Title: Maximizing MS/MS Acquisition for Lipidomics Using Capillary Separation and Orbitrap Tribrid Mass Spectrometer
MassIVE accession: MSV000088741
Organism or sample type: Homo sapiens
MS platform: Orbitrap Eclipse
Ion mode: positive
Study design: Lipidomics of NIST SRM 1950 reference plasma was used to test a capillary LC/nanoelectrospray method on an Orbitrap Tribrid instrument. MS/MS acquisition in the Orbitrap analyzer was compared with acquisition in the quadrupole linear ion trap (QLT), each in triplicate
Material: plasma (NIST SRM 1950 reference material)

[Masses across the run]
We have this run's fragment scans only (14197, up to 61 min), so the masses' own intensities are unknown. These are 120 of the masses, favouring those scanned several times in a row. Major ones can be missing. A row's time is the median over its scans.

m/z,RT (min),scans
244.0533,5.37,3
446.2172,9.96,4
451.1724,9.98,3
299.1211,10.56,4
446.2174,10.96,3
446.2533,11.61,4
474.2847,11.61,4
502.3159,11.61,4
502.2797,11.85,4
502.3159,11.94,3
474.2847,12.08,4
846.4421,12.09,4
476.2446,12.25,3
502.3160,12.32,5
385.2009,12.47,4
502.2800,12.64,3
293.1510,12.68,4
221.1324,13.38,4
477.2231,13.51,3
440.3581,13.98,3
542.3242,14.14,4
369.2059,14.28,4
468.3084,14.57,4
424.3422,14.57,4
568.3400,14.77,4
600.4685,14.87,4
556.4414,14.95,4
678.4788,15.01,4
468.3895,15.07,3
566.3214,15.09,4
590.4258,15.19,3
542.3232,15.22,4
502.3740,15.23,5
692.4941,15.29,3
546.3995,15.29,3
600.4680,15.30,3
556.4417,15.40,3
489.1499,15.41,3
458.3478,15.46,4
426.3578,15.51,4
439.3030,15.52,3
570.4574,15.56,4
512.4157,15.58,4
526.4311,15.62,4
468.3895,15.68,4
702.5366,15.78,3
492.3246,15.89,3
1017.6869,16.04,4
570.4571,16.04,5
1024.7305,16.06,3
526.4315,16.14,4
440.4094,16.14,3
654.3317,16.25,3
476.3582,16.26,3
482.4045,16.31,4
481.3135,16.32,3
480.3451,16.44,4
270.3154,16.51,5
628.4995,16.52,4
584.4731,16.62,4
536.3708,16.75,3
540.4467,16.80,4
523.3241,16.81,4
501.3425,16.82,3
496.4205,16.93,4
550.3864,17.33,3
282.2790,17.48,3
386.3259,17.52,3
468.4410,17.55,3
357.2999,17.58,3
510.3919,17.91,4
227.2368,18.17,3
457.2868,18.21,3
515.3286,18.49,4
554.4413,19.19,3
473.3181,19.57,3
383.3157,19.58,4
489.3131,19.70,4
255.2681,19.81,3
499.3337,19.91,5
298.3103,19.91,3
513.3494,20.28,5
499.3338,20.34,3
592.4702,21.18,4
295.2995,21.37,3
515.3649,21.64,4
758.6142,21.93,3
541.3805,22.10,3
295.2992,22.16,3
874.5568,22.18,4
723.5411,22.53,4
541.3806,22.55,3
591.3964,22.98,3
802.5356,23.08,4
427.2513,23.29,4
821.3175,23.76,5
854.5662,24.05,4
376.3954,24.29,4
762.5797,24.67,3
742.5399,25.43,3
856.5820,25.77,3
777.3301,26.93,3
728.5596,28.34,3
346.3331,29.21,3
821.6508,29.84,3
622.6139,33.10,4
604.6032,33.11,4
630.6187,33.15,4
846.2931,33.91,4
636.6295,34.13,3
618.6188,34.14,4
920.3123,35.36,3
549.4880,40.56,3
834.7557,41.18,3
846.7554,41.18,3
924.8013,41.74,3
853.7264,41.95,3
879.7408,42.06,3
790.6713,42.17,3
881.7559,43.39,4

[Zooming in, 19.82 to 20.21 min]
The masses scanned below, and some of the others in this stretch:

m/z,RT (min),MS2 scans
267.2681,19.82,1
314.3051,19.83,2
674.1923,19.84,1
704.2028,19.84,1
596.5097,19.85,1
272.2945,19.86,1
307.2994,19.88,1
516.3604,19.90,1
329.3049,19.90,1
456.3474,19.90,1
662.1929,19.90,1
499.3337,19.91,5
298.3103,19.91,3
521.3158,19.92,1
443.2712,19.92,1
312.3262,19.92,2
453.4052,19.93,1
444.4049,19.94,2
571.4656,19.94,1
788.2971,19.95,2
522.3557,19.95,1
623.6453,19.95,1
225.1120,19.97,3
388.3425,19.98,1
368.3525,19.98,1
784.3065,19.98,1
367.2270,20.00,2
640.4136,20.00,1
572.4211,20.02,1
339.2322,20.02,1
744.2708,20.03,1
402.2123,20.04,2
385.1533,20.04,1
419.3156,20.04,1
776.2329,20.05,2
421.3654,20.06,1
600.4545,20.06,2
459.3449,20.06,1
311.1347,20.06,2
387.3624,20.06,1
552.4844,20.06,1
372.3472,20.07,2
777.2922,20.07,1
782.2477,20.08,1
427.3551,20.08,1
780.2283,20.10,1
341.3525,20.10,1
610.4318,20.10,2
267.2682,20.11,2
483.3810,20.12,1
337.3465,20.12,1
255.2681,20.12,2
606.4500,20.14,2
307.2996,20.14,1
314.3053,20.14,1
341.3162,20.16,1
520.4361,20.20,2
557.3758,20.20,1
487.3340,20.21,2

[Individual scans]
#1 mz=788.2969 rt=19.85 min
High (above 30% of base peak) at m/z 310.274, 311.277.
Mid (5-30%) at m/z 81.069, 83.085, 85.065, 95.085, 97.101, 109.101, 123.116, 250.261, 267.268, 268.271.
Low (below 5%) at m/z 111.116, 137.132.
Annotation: Low-mass fragments fit 123.116 C9H15+, 109.101 C8H13+, 97.101 C7H13+, 95.085 C7H11+, 85.065 C5H9O+, 83.085 C6H11+, 81.069 C6H9+.

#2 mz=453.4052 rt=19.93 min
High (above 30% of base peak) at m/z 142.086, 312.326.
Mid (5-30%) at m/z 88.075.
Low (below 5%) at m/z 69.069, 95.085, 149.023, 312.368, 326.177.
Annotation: Formula only (level 4): C27H52N2O3, [M+H]+.
Peak assignments: 312.326: C20H42NO+; 142.086: C7H12NO2+; 88.075: C4H10NO+

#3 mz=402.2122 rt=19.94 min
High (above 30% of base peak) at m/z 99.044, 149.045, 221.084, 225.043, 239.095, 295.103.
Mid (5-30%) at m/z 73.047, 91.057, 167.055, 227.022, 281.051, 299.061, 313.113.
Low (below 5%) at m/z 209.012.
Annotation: Likely siloxane background ion. (p = 0.95)

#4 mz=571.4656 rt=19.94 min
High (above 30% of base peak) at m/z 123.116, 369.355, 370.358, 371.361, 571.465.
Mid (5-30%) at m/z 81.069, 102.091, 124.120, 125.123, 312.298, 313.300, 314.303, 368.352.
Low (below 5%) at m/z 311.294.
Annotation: Low-mass fragments fit 123.116 C9H15+, 102.091 C5H12NO+, 81.069 C6H9+.

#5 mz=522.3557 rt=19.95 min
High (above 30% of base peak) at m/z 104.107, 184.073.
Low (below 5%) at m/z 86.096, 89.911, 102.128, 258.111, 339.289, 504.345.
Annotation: lysophosphatidylcholine; LPC 18:1; C26H52NO7P; [M+H]+.
Peak assignments: 504.345: C26H51NO6P+ (loss of H2O); 184.073: C5H15NO4P+; 104.107: C5H14NO+; 86.096: C5H12N+

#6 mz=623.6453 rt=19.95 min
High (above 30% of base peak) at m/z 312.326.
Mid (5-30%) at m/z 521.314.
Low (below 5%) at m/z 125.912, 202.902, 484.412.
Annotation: Composition C40H83N2O2+; not identified further. (p = 0.92).
Peak assignments: 312.326: C20H42NO+

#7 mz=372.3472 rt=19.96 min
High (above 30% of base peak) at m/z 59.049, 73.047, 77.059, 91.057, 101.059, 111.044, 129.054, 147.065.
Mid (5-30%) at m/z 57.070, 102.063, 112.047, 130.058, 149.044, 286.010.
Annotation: Best ion formula, uncertain: C22H46NO3+. (p = 0.79).
Peak assignments: 129.054: C6H9O3+; 111.044: C6H7O2+; 101.059: C5H9O2+; 77.059: C3H9O2+; 59.049: C3H7O+; 57.070: C4H9+

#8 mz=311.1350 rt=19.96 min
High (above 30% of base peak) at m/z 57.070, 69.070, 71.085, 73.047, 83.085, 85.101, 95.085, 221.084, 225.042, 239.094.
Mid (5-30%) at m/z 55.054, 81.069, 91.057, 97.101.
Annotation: Likely siloxane background ion. This scan alone may not settle the call. (p = 0.92)

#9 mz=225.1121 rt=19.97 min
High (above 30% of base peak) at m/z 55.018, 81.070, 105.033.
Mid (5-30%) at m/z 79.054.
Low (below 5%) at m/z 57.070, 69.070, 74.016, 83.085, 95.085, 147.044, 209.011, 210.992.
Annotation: Composition C12H17O4+; not identified further. (p = 0.99).
Peak assignments: 147.044: C9H7O2+; 105.033: C7H5O+; 81.070: C6H9+; 79.054: C6H7+; 57.070: C4H9+; 55.018: C3H3O+

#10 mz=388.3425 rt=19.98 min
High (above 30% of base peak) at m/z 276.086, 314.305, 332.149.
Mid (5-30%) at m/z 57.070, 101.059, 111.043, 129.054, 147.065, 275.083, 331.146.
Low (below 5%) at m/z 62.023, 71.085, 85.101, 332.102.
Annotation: Low-mass fragments fit 129.054 C6H9O3+, 111.043 C6H7O2+, 101.059 C5H9O2+, 57.070 C4H9+.

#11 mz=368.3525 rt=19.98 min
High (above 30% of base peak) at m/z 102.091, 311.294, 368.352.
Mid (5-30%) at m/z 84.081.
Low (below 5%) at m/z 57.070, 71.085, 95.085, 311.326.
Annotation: Best ion formula, uncertain: C23H46NO2+. (p = 0.80).
Peak assignments: 368.352: C23H46NO2+ precursor; 311.294: C20H39O2+ (loss of C3H7N); 102.091: C5H12NO+; 84.081: C5H10N+

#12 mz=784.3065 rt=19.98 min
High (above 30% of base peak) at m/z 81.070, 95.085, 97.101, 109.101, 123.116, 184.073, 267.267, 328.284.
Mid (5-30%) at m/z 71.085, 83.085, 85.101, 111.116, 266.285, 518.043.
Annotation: Low-mass fragments fit 123.116 C9H15+, 111.116 C8H15+, 109.101 C8H13+, 97.101 C7H13+, 95.085 C7H11+, 85.101 C6H13+, 83.085 C6H11+, 81.070 C6H9+, 71.085 C5H11+.

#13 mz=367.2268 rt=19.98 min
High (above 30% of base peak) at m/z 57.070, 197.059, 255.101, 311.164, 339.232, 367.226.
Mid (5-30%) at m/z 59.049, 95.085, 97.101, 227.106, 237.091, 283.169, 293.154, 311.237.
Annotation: Composition C24H31O3+; not identified further. (p = 0.99).
Peak assignments: 367.226: C24H31O3+ precursor; 339.232: C23H31O2+ (loss of CO); 311.237: C22H31O+ (loss of C2O2); 311.164: C20H23O3+ (loss of C4H8); 283.169: C19H23O2+ (loss of C5H8O); 255.101: C16H15O3+; 237.091: C16H13O2+; 227.106: C15H15O2+; 197.059: C13H9O2+; 97.101: C7H13+; 95.085: C7H11+; 59.049: C3H7O+; 57.070: C4H9+

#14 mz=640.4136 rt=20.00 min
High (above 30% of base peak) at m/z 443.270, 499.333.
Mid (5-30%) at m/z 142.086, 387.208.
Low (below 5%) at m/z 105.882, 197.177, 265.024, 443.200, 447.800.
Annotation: Low-mass fragments fit 142.086 C7H12NO2+. Formula candidates: C45H54NO2+ 0.12.

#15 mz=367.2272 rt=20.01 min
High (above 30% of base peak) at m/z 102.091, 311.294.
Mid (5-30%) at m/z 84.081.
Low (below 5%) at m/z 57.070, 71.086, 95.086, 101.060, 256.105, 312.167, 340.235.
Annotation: Low-mass fragments fit 102.091 C5H12NO+, 84.081 C5H10N+.

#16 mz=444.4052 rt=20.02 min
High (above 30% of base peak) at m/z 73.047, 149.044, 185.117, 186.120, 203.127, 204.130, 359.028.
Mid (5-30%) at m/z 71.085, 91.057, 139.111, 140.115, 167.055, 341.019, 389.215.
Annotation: Ion C26H54NO4+, likely [M+NH4]+ of C26H50O4; structure open. Much of the strong signal is not assigned to this ion.

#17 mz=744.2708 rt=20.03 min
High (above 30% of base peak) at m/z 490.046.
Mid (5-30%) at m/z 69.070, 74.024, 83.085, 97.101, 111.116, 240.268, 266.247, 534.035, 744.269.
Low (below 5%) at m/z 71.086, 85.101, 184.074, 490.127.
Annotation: Best ion formula, uncertain: C33H46NO18+. This scan alone may not settle the call. (p = 0.80).
Peak assignments: 744.269: C33H46NO18+ precursor; 534.035: C18H16NO18+; 490.046: C17H16NO16+; 266.247: C17H32NO+; 240.268: C16H34N+; 111.116: C8H15+; 97.101: C7H13+; 85.101: C6H13+; 83.085: C6H11+; 71.086: C5H11+; 69.070: C5H9+

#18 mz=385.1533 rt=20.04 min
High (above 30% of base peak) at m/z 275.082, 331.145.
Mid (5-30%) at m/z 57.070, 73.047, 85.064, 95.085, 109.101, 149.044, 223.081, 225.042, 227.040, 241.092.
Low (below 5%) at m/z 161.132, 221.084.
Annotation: Low-mass fragments fit 149.044 C5H9O5+, 109.101 C8H13+, 95.085 C7H11+, 85.064 C5H9O+, 57.070 C4H9+.

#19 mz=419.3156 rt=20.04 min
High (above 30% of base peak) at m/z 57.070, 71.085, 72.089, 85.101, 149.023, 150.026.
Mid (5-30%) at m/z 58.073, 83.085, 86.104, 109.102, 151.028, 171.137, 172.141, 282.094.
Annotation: Low-mass fragments fit 171.137 C10H19O2+, 85.101 C6H13+, 83.085 C6H11+, 71.085 C5H11+, 57.070 C4H9+.

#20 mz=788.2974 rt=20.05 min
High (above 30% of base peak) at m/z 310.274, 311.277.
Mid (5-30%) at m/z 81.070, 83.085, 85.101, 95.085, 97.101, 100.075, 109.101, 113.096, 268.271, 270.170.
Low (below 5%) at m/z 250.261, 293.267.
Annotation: Low-mass fragments fit 113.096 C7H13O+, 109.101 C8H13+, 100.075 C5H10NO+, 97.101 C7H13+, 95.085 C7H11+, 85.101 C6H13+, 83.085 C6H11+, 81.070 C6H9+.

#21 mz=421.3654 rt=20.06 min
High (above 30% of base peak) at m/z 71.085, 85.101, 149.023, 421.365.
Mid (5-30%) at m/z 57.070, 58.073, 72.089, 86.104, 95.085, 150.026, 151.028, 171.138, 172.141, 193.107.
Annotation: Low-mass fragments fit 171.138 C10H19O2+, 95.085 C7H11+, 85.101 C6H13+, 71.085 C5H11+, 57.070 C4H9+.

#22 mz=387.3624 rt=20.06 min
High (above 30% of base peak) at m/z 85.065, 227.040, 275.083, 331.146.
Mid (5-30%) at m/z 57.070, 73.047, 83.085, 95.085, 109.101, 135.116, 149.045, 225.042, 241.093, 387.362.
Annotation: Best ion formula, uncertain: C27H47O+.

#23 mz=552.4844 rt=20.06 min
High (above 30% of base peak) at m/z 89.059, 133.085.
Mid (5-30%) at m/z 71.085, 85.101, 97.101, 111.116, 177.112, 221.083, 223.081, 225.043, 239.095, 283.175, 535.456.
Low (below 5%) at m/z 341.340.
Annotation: [M+NH4]+ of C30H62O7; a weak lead is CCCCCCCCCCCCCCCCCCOCCOCCOCCOCCOCCOCCO or something close to it. (p = 0.64).
Peak assignments: 535.456: C30H63O7+ (loss of NH3); 283.175: C12H27O7+; 111.116: C8H15+; 97.101: C7H13+; 85.101: C6H13+; 71.085: C5H11+

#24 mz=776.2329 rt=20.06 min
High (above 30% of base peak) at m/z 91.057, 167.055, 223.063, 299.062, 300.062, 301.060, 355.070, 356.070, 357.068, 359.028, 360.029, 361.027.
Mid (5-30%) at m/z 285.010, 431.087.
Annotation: Likely siloxane background ion. This scan alone may not settle the call. (p = 0.93)

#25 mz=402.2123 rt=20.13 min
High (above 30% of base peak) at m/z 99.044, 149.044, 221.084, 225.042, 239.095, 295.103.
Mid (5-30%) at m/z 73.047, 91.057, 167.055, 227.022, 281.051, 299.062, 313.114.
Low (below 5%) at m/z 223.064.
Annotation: Likely siloxane background ion. (p = 0.95)

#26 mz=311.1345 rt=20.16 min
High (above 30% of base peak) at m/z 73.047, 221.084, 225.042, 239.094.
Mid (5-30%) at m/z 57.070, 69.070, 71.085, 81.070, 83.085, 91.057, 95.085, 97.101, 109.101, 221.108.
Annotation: Likely siloxane background ion. (p = 0.95)

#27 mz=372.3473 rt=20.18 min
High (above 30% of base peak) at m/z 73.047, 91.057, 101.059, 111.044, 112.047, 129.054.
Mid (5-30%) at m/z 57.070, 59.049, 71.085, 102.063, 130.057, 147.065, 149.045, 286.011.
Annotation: Best ion formula, uncertain: C22H46NO3+. (p = 0.79).
Peak assignments: 129.054: C6H9O3+; 111.044: C6H7O2+; 101.059: C5H9O2+; 71.085: C5H11+; 59.049: C3H7O+; 57.070: C4H9+
Structure candidates for C22H45NO3 [M+H]+, most likely first: 3-hydroxypropyl N-octadecylcarbamate, CCCCCCCCCCCCCCCCCCNC(=O)OCCCO: 0.14; not listed: 0.86

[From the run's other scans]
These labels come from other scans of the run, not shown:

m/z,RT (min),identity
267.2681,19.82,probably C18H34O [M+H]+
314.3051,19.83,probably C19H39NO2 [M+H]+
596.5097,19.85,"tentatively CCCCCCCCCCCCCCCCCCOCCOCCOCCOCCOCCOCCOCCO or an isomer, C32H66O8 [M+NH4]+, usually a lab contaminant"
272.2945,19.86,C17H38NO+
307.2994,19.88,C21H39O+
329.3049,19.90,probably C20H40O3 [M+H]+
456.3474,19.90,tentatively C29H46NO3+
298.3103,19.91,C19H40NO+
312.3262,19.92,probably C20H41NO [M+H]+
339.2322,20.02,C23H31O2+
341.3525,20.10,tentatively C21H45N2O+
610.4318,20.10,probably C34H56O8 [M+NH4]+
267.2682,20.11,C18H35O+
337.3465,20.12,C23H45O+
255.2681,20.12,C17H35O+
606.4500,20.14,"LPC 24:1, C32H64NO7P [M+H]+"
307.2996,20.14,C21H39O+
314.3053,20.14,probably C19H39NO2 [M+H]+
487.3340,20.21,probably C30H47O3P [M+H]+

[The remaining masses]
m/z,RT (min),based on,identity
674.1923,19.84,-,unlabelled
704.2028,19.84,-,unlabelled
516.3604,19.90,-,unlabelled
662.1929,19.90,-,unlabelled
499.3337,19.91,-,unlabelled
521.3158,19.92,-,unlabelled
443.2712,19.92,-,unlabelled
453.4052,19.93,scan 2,probably C27H52N2O3 [M+H]+
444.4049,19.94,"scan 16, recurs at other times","probably C26H50O4 [M+NH4]+ (the spectrum may be mixed) (perhaps background, or a peak's tail)"
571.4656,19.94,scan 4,unlabelled
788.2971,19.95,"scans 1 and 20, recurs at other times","unlabelled (perhaps background, or a peak's tail)"
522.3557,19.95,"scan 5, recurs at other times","LPC 18:1, C26H52NO7P [M+H]+ (perhaps background, or a peak's tail)"
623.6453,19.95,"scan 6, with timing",probably [2M+H]+ of the molecule that gives 312.3262 (C20H41NO)
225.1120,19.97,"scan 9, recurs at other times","C12H17O4+ (perhaps background, or a peak's tail)"
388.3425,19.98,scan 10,unlabelled
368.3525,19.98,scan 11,tentatively C23H46NO2+
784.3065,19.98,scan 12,unlabelled
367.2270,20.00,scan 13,C24H31O3+
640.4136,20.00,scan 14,unlabelled
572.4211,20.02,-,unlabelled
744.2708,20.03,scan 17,tentatively C33H46NO18+
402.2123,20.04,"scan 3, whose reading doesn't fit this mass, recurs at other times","unlabelled (perhaps background, or a peak's tail)"
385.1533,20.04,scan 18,unlabelled
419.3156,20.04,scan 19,unlabelled
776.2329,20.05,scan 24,probably a siloxane background ion
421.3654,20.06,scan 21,unlabelled
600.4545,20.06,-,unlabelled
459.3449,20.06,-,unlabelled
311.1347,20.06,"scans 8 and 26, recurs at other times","probably a siloxane background ion (perhaps background, or a peak's tail)"
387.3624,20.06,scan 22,tentatively C27H47O+
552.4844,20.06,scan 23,"tentatively CCCCCCCCCCCCCCCCCCOCCOCCOCCOCCOCCOCCO or an isomer, C30H62O7 [M+NH4]+, usually a lab contaminant"
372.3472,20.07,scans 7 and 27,tentatively C22H46NO3+
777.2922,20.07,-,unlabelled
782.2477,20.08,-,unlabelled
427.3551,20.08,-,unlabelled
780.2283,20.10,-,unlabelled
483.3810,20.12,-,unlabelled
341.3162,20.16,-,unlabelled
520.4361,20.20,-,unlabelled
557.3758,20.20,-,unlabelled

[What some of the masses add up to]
- At 19.92 min, 2 masses probably come from one molecule, C20H41NO: 312.3262 [M+H]+ and 623.6453 [2M+H]+.